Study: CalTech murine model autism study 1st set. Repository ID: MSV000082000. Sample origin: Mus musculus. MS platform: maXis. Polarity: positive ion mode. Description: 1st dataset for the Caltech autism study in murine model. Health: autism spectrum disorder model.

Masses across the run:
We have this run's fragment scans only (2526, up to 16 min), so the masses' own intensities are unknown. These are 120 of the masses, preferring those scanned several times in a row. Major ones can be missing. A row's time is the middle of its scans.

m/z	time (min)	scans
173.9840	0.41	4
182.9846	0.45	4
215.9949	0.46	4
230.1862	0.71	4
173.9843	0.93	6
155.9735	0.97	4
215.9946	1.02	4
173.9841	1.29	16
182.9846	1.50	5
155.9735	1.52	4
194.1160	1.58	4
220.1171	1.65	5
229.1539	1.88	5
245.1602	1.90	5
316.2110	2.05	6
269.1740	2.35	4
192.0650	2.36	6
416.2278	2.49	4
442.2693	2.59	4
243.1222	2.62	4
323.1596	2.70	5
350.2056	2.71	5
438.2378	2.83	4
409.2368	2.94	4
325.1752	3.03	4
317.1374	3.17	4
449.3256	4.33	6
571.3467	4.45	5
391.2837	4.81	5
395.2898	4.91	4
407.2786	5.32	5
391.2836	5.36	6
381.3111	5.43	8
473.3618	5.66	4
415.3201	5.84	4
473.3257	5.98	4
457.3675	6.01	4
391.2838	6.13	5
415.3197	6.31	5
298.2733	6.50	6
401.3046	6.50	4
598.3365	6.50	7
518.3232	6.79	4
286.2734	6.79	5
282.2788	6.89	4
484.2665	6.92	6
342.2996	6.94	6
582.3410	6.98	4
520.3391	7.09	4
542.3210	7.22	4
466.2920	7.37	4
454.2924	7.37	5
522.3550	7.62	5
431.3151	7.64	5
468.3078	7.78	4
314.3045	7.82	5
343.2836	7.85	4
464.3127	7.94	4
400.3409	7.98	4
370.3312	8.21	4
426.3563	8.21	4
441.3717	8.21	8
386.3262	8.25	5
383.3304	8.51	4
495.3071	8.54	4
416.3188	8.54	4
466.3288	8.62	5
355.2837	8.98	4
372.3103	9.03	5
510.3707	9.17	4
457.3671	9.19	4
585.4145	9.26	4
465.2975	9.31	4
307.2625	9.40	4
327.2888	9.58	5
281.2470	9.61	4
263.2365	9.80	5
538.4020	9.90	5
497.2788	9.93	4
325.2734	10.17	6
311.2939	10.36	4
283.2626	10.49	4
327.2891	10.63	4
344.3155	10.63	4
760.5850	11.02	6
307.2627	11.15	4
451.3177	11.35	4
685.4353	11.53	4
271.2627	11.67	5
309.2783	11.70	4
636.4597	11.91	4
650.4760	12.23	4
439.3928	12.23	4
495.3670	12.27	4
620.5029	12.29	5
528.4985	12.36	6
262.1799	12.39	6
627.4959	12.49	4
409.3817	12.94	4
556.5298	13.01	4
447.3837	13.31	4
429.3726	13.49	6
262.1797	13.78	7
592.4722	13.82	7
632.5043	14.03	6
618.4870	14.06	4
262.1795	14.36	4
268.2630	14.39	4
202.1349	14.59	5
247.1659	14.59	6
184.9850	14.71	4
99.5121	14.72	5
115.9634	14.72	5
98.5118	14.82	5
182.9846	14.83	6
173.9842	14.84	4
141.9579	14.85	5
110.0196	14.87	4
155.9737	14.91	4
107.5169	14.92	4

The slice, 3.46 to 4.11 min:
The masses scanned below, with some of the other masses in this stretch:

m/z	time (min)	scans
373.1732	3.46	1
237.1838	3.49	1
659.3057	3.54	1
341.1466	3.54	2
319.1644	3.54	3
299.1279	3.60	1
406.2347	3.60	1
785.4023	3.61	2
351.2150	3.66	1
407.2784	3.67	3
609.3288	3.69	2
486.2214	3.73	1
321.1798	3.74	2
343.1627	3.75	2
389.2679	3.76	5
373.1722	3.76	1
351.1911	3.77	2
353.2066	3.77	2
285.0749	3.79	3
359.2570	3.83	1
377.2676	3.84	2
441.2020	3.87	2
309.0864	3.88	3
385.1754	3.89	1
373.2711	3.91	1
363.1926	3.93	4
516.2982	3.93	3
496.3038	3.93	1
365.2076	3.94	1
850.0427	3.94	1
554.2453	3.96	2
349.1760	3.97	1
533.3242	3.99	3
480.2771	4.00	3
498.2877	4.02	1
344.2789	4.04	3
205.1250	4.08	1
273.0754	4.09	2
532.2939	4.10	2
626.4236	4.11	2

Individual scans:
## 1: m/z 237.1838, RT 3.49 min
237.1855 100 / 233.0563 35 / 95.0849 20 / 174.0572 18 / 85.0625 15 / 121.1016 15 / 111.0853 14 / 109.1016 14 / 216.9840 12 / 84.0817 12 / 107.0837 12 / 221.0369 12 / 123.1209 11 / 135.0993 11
Small ions: 121.1016 C9H13+, 109.1016 C8H13+, 95.0849 C7H11+. No formula scored well. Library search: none.

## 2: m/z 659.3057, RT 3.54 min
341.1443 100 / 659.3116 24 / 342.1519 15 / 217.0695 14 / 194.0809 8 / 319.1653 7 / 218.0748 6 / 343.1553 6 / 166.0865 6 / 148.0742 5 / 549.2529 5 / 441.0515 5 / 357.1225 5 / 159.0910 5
C34H44N4NaO8+; most likely C17H22N2O4 as [2M+Na]+. No structure assigned. This ion alone may not settle the call.
Fragment ions: 549.2529 C29H38N2NaO7+; 342.1519 C14H25NNaO7+; 341.1443 C14H21N4O6+; 194.0809 C10H12NO3+; 166.0865 C9H12NO2+; 159.0910 C10H11N2+

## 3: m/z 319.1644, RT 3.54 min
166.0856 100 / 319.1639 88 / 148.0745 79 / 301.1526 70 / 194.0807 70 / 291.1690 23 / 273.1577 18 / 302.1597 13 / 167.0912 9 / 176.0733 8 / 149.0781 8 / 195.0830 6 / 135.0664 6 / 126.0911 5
Elutes with scan 2, and together they fit one molecule, C17H22N2O4, as [2M+Na]+ there and [M+H]+ here. That would make the ion C17H23N2O4+.
Fragment ions: 319.1639 C17H23N2O4+ (precursor); 301.1526 C17H21N2O3+ (loss of H2O); 291.1690 C16H23N2O3+ (loss of CO); 273.1577 C16H21N2O2+ (loss of CH2O2); 194.0807 C10H12NO3+; 166.0856 C9H12NO2+; 148.0745 C9H10NO+; 126.0911 C7H12NO+

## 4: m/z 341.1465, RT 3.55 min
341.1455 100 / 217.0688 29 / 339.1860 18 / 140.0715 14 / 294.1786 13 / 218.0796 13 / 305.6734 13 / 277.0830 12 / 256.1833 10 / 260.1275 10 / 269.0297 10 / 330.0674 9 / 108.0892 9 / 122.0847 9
Appears at about the same time as scan 2, and together they fit one molecule, C17H22N2O4, as [2M+Na]+ there and [M+Na]+ here. So this ion is probably C17H22N2NaO4+.

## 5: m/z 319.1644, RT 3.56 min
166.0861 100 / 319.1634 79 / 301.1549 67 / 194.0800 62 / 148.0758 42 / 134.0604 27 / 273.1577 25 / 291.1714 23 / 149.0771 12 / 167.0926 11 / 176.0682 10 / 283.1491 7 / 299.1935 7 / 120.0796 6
Elutes with scan 2, and together they fit one molecule, C17H22N2O4, as [2M+Na]+ there and [M+H]+ here. That would make the ion C17H23N2O4+.
Fragment ions: 319.1634 C17H23N2O4+ (precursor); 301.1549 C17H21N2O3+ (loss of H2O); 273.1577 C16H21N2O2+ (loss of CH2O2); 194.0800 C10H12NO3+; 166.0861 C9H12NO2+; 148.0758 C9H10NO+; 134.0604 C8H8NO+; 120.0796 C8H10N+

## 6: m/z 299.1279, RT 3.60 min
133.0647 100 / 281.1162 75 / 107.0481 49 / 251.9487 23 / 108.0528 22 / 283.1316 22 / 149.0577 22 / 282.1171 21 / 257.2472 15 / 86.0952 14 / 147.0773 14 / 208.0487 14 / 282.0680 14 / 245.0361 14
Mass differences fit H2O to 281.1162. No formula scored well. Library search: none.

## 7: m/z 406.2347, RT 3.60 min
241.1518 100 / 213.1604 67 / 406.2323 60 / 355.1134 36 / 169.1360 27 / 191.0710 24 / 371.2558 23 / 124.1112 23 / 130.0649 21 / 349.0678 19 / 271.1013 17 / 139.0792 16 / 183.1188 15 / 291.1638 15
Best ion formula, uncertain: C21H32N3O5+. This scan alone may not settle the call.

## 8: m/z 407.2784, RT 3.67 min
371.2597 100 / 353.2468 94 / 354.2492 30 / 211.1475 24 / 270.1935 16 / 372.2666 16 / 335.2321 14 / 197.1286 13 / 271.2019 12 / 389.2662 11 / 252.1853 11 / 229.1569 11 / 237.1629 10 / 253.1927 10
C24H39O5+; most likely C24H38O5 as [M+H]+. No structure assigned.

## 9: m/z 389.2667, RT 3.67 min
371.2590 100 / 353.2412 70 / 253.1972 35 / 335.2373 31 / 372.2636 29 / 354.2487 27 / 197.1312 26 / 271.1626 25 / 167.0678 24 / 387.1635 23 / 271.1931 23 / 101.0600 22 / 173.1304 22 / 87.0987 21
Best ion formula, uncertain: C24H37O4+.

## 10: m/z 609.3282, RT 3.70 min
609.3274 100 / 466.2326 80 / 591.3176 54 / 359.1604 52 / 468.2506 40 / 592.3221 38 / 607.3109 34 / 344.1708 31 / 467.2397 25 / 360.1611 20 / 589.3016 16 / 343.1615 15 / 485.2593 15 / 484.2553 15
C33H45N4O7+; most likely C33H44N4O7 as [M+H]+. No structure assigned. Class: Tetrapyrroles and derivatives.
Fragment ions: 609.3274 C33H45N4O7+ (precursor); 592.3221 C33H44N4O6+•; 591.3176 C33H43N4O6+ (loss of H2O); 484.2553 C27H36N2O6+•; 466.2326 C26H32N3O5+; 359.1604 C19H23N2O5+; 344.1708 C16H26NO7+; 343.1615 C14H23N4O6+

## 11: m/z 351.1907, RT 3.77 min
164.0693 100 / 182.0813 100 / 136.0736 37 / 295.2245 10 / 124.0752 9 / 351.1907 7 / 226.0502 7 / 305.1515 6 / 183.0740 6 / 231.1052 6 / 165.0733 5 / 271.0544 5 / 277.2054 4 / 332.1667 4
C18H27N2O5+; most likely C18H26N2O5 as [M+H]+. No structure assigned. This scan alone may not settle the call.
Fragment ions: 351.1907 C18H27N2O5+ (precursor); 182.0813 C9H12NO3+; 164.0693 C9H10NO2+; 124.0752 C7H10NO+
Ranked candidates for C18H26N2O5 [M+H]+: 0.11 CN(C)c1ccc(C(=O)OCC(=O)NC2CCCCC(O)C2)cc1O (in silico); 0.89 not listed

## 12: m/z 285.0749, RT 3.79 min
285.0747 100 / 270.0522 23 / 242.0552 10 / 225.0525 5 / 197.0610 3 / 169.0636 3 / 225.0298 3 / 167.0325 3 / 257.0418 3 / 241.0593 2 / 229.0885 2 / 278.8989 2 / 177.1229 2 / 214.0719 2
Composition C16H13O5+; not identified further.

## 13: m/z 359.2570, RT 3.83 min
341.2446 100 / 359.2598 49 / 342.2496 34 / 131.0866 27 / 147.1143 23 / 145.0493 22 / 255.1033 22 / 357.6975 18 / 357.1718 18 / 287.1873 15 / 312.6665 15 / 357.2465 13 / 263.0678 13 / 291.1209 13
Composition C23H35O3+; not identified further. This scan alone may not settle the call. Some main peaks are unassigned, so the spectrum may be mixed.

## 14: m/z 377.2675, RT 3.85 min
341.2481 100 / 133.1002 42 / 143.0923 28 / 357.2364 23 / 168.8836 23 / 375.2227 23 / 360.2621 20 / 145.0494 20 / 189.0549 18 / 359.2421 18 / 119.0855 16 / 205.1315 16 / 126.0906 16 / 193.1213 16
C23H37O4+; most likely C23H36O4 as [M+H]+. No structure assigned. Some main peaks are unassigned, so the spectrum may be mixed.

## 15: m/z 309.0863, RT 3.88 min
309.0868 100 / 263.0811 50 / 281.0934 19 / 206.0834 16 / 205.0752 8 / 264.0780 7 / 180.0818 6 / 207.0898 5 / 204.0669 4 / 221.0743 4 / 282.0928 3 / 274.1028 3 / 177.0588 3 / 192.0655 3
C17H13N2O4+; most likely C17H12N2O4 as [M+H]+. No structure assigned.
Fragment ions: 309.0868 C17H13N2O4+ (precursor); 263.0811 C16H11N2O2+ (loss of CH2O2); 206.0834 C14H10N2+•; 205.0752 C14H9N2+
Ranked candidates for C17H12N2O4 [M+H]+: 0.52 Flazin, O=C(O)c1cc2c([nH]c3ccccc32)c(-c2ccc(CO)o2)n1; 0.03 O=C1c2ncccc2-c2[nH]c(=O)c3cc(CO)c(CO)cc3c21; 0.45 not listed

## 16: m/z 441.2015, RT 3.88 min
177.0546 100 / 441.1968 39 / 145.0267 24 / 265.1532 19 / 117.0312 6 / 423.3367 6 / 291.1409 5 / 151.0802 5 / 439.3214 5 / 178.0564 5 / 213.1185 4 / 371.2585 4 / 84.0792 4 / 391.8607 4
Likely Diferuloyl putrescine, COc1cc(C=CC(=O)NCCCCNC(=O)C=Cc2ccc(O)c(OC)c2)ccc1O or a close isomer (C24H28N2O6, [M+H]+). Class: Cinnamic acids and derivatives.
Fragment ions: 441.1968 C24H29N2O6+ (precursor); 265.1532 C14H21N2O3+; 177.0546 C10H9O3+
Ranked candidates for C24H28N2O6 [M+H]+: 0.43 Diferuloyl putrescine, COc1cc(C=CC(=O)NCCCCNC(=O)C=Cc2ccc(O)c(OC)c2)ccc1O; 0.57 not listed

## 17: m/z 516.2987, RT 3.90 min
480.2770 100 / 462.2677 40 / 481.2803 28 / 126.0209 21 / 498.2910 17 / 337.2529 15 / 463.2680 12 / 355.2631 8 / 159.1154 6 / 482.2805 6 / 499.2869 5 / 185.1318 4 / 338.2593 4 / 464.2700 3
C26H45NO7S, seen as [M+H]+. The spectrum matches taurohyocholic acid, CC(CCC(=O)NCCS(=O)(=O)O)C1CCC2C3C(O)C(O)C4CC(O)CCC4(C)C3CCC12C (MSI level 2).
Fragment ions: 480.2770 C26H42NO5S+ (loss of 2 H2O); 462.2677 C26H40NO4S+ (loss of 3 H2O); 355.2631 C24H35O2+; 337.2529 C24H33O+; 126.0209 C2H8NO3S+

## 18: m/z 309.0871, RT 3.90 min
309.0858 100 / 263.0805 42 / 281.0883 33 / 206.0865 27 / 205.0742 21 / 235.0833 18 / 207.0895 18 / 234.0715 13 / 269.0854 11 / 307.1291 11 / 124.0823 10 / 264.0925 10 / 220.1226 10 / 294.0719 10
Best ion formula, uncertain: C17H13N2O4+.

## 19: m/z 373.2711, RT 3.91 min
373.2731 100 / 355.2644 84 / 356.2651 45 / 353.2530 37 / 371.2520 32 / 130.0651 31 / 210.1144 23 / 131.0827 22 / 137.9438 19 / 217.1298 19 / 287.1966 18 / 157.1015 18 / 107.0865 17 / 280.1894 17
Small ions: 157.1015 C12H13+, 130.0651 C9H8N+. No formula scored well. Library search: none.

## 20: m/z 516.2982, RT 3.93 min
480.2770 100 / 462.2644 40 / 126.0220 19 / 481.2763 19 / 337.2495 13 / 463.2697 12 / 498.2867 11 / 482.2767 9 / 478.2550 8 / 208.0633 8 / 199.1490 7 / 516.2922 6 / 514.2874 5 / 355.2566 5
Composition C26H46NO7S+; not identified further. This scan alone may not settle the call.
Fragment ions: 498.2867 C26H44NO6S+ (loss of H2O); 480.2770 C26H42NO5S+ (loss of 2 H2O); 462.2644 C26H40NO4S+ (loss of 3 H2O); 208.0633 C7H14NO4S+; 126.0220 C2H8NO3S+

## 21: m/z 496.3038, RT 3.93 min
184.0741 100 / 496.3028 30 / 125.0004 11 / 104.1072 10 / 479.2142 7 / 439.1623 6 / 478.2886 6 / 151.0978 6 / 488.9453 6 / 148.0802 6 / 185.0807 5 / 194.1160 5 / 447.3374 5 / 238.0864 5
Best ion formula, uncertain: C23H47NO8P+. This scan alone may not settle the call.

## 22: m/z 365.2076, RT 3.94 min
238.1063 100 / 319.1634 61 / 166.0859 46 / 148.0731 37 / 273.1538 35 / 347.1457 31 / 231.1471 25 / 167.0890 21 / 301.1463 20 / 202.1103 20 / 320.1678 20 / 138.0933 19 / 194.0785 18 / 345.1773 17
Best ion formula, uncertain: C19H29N2O5+.
Fragment ions: 319.1634 C17H23N2O4+ (loss of C2H6O); 238.1063 C12H16NO4+; 202.1103 C12H14N2O+•; 166.0859 C9H12NO2+

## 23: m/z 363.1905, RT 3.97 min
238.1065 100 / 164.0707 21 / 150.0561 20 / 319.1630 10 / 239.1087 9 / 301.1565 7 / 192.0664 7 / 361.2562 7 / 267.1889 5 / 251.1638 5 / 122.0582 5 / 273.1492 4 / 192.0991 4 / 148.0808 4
Best ion formula, uncertain: C19H27N2O5+.
Fragment ions: 319.1630 C17H23N2O4+ (loss of C2H4O); 273.1492 C17H21O3+ (loss of C2H6N2O2); 251.1638 C15H23O3+; 238.1065 C12H16NO4+; 164.0707 C9H10NO2+

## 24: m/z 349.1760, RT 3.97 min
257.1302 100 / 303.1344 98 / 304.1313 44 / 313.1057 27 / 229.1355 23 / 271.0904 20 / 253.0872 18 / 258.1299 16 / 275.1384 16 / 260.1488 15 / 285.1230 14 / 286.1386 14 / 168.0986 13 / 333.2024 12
Best ion formula, uncertain: C18H25N2O5+. This scan alone may not settle the call.

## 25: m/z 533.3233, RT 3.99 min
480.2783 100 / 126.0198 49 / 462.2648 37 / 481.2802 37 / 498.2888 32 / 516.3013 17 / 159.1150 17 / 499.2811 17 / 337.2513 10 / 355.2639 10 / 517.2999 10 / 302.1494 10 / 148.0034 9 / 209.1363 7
Comes out with scan 17, and together they fit one molecule, C26H45NO7S, as [M+H]+ there and [M+NH4]+ here. [M+NH4]+ of C26H45NO7S; a weak lead is taurohyocholic acid, CC(CCC(=O)NCCS(=O)(=O)O)C1CCC2C3C(O)C(O)C4CC(O)CCC4(C)C3CCC12C or something close to it. Class: Steroids and steroid derivatives.
Fragment ions: 499.2811 C25H43N2O6S+; 498.2888 C26H44NO6S+ (loss of H2O + NH3); 480.2783 C26H42NO5S+ (loss of 2 H2O + NH3); 462.2648 C26H40NO4S+; 209.1363 C13H21S+
Ranked candidates for C26H45NO7S [M+NH4]+: 0.14 taurohyocholic acid, CC(CCC(=O)NCCS(=O)(=O)O)C1CCC2C3C(O)C(O)C4CC(O)CCC4(C)C3CCC12C; 0.86 not listed

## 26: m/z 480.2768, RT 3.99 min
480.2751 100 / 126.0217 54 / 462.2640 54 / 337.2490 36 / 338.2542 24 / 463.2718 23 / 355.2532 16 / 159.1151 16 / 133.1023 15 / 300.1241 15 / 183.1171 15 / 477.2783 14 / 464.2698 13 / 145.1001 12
Comes out with scan 17, and the two masses fit one molecule, C26H45NO7S, as [M+H]+ there and [M+H-2H2O]+ here. The ion is then C26H42NO5S+.
Fragment ions: 480.2751 C26H42NO5S+ (precursor); 463.2718 C26H41NO4S+•; 462.2640 C26H40NO4S+ (loss of H2O); 300.1241 C14H22NO4S+; 183.1171 C14H15+; 145.1001 C11H13+; 126.0217 C2H8NO3S+

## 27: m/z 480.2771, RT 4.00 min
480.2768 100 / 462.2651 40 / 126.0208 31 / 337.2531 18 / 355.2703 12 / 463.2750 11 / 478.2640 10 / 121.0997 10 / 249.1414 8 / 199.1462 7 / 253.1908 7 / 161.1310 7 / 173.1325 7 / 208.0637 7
Elutes with scan 17, and together they fit one molecule, C26H45NO7S, as [M+H]+ there and [M+H-2H2O]+ here. The ion is then C26H42NO5S+.
Fragment ions: 480.2768 C26H42NO5S+ (precursor); 463.2750 C26H41NO4S+•; 462.2651 C26H40NO4S+ (loss of H2O); 337.2531 C24H33O+; 208.0637 C7H14NO4S+; 173.1325 C13H17+; 126.0208 C2H8NO3S+

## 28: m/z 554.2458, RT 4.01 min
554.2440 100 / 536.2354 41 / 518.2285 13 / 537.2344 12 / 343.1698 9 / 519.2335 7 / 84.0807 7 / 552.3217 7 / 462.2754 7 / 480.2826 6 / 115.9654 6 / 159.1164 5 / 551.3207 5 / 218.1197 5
Mass differences fit H2O to 536.2354. Small ions: 159.1164 C12H15+, 84.0807 C5H10N+. No formula scored well. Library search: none.

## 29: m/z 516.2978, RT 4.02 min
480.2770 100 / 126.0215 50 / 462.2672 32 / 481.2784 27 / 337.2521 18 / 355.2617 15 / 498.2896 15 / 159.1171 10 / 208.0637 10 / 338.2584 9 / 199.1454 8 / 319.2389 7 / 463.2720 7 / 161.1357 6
Level 3: C26H45NO7S | [M+H]+ | taurohyocholic acid or isomer | CC(CCC(=O)NCCS(=O)(=O)O)C1CCC2C3C(O)C(O)C4CC(O)CCC4(C)C3CCC12C. Class: Steroids and steroid derivatives.
Fragment ions: 480.2770 C26H42NO5S+ (loss of 2 H2O); 462.2672 C26H40NO4S+ (loss of 3 H2O); 355.2617 C24H35O2+; 337.2521 C24H33O+; 208.0637 C7H14NO4S+; 161.1357 C9H21S+; 159.1171 C12H15+; 126.0215 C2H8NO3S+

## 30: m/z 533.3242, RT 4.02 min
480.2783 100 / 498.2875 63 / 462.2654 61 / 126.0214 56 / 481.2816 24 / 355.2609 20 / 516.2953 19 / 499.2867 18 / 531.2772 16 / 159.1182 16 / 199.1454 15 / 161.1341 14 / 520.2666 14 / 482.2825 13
Elutes with scan 17, and together they fit one molecule, C26H45NO7S, as [M+H]+ there and [M+NH4]+ here. That would make the ion C26H49N2O7S+.
Fragment ions: 516.2953 C26H46NO7S+ (loss of NH3); 498.2875 C26H44NO6S+ (loss of H2O + NH3); 480.2783 C26H42NO5S+ (loss of 2 H2O + NH3); 462.2654 C26H40NO4S+; 355.2609 C24H35O2+; 126.0214 C2H8NO3S+

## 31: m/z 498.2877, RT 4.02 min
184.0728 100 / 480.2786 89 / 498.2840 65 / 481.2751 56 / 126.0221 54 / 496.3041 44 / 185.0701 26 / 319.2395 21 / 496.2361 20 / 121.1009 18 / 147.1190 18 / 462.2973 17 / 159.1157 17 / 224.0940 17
Mass differences fit H2O to 480.2786. Small ions: 159.1157 C12H15+, 121.1009 C9H13+. No formula scored well. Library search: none.

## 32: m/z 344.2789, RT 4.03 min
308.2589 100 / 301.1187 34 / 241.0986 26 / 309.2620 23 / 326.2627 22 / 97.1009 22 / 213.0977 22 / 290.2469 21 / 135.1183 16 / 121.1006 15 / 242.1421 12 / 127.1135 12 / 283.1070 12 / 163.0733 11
Composition C19H38NO4+; not identified further. Some main peaks are unassigned, so the spectrum may be mixed.

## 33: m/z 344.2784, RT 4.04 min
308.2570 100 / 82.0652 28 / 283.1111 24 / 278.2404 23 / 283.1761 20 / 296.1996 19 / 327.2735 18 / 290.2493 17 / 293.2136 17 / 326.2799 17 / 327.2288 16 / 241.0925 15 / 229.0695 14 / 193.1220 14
Best ion formula, uncertain: C19H38NO4+. Some main peaks are unassigned, so the spectrum may be mixed.

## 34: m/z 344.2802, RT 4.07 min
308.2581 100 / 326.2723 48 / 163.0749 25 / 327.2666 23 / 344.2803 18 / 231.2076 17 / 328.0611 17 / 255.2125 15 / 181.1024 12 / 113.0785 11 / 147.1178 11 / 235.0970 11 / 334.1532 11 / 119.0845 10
Best ion formula, uncertain: C19H38NO4+.

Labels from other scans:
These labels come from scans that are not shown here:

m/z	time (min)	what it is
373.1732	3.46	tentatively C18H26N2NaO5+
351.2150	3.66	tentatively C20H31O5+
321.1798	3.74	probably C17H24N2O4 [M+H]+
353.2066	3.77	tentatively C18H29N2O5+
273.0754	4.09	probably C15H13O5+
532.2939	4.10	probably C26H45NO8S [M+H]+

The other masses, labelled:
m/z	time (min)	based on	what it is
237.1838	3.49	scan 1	unassigned
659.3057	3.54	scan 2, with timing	probably [2M+Na]+ of the molecule that gives 319.1644 (C17H22N2O4)
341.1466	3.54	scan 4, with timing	probably [M+Na]+ of the molecule that gives 319.1644 (C17H22N2O4)
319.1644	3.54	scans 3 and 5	probably C17H22N2O4 [M+H]+
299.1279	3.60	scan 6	unassigned
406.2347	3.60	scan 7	tentatively C21H32N3O5+
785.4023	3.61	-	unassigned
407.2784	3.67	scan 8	probably C24H38O5 [M+H]+
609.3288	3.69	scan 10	probably C33H44N4O7 [M+H]+
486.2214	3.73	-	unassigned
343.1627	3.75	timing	probably [M+Na]+ of the molecule that gives 321.1798 (C17H24N2O4)
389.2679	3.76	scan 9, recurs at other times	tentatively C24H37O4+ (perhaps background, or a peak's tail)
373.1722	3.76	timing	probably [M+Na]+ of the molecule that gives 351.1911 (C18H26N2O5)
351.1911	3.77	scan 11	probably C18H26N2O5 [M+H]+
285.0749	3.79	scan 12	probably C16H13O5+
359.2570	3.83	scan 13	probably C23H35O3+ (the spectrum may be mixed)
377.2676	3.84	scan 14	probably C23H36O4 [M+H]+ (the spectrum may be mixed)
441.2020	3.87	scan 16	likely Diferuloyl putrescine or an isomer, C24H28N2O6 [M+H]+
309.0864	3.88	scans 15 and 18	probably C17H12N2O4 [M+H]+
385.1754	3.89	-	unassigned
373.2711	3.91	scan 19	unassigned
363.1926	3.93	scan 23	tentatively C19H27N2O5+
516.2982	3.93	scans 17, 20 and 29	putatively taurohyocholic acid, C26H45NO7S [M+H]+
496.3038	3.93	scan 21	tentatively C23H47NO8P+
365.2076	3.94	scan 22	tentatively C19H29N2O5+
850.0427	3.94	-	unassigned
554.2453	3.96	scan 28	unassigned
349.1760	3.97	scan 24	tentatively C18H25N2O5+
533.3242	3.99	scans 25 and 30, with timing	probably [M+NH4]+ of the molecule that gives 516.2982 (putatively taurohyocholic acid)
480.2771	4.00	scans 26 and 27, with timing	probably [M+H-2H2O]+ of the molecule that gives 516.2982 (putatively taurohyocholic acid)
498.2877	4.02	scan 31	unassigned
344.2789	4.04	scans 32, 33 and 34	probably C19H38NO4+ (the spectrum may be mixed)
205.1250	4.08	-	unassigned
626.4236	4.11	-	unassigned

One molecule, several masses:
- At 3.54 min, 3 masses probably come from one molecule, C17H22N2O4: 319.1644 [M+H]+, 341.1466 [M+Na]+ and 659.3057 [2M+Na]+.
- At 3.74 min, 2 masses probably come from one molecule, C17H24N2O4: 321.1798 [M+H]+ and 343.1627 [M+Na]+.
- At 3.77 min, 2 masses probably come from one molecule, C18H26N2O5: 351.1911 [M+H]+ and 373.1722 [M+Na]+.
- At 3.93 min, 3 masses probably come from one molecule, putatively taurohyocholic acid (C26H45NO7S): 516.2982 [M+H]+, 533.3242 [M+NH4]+ and 480.2771 [M+H-2H2O]+.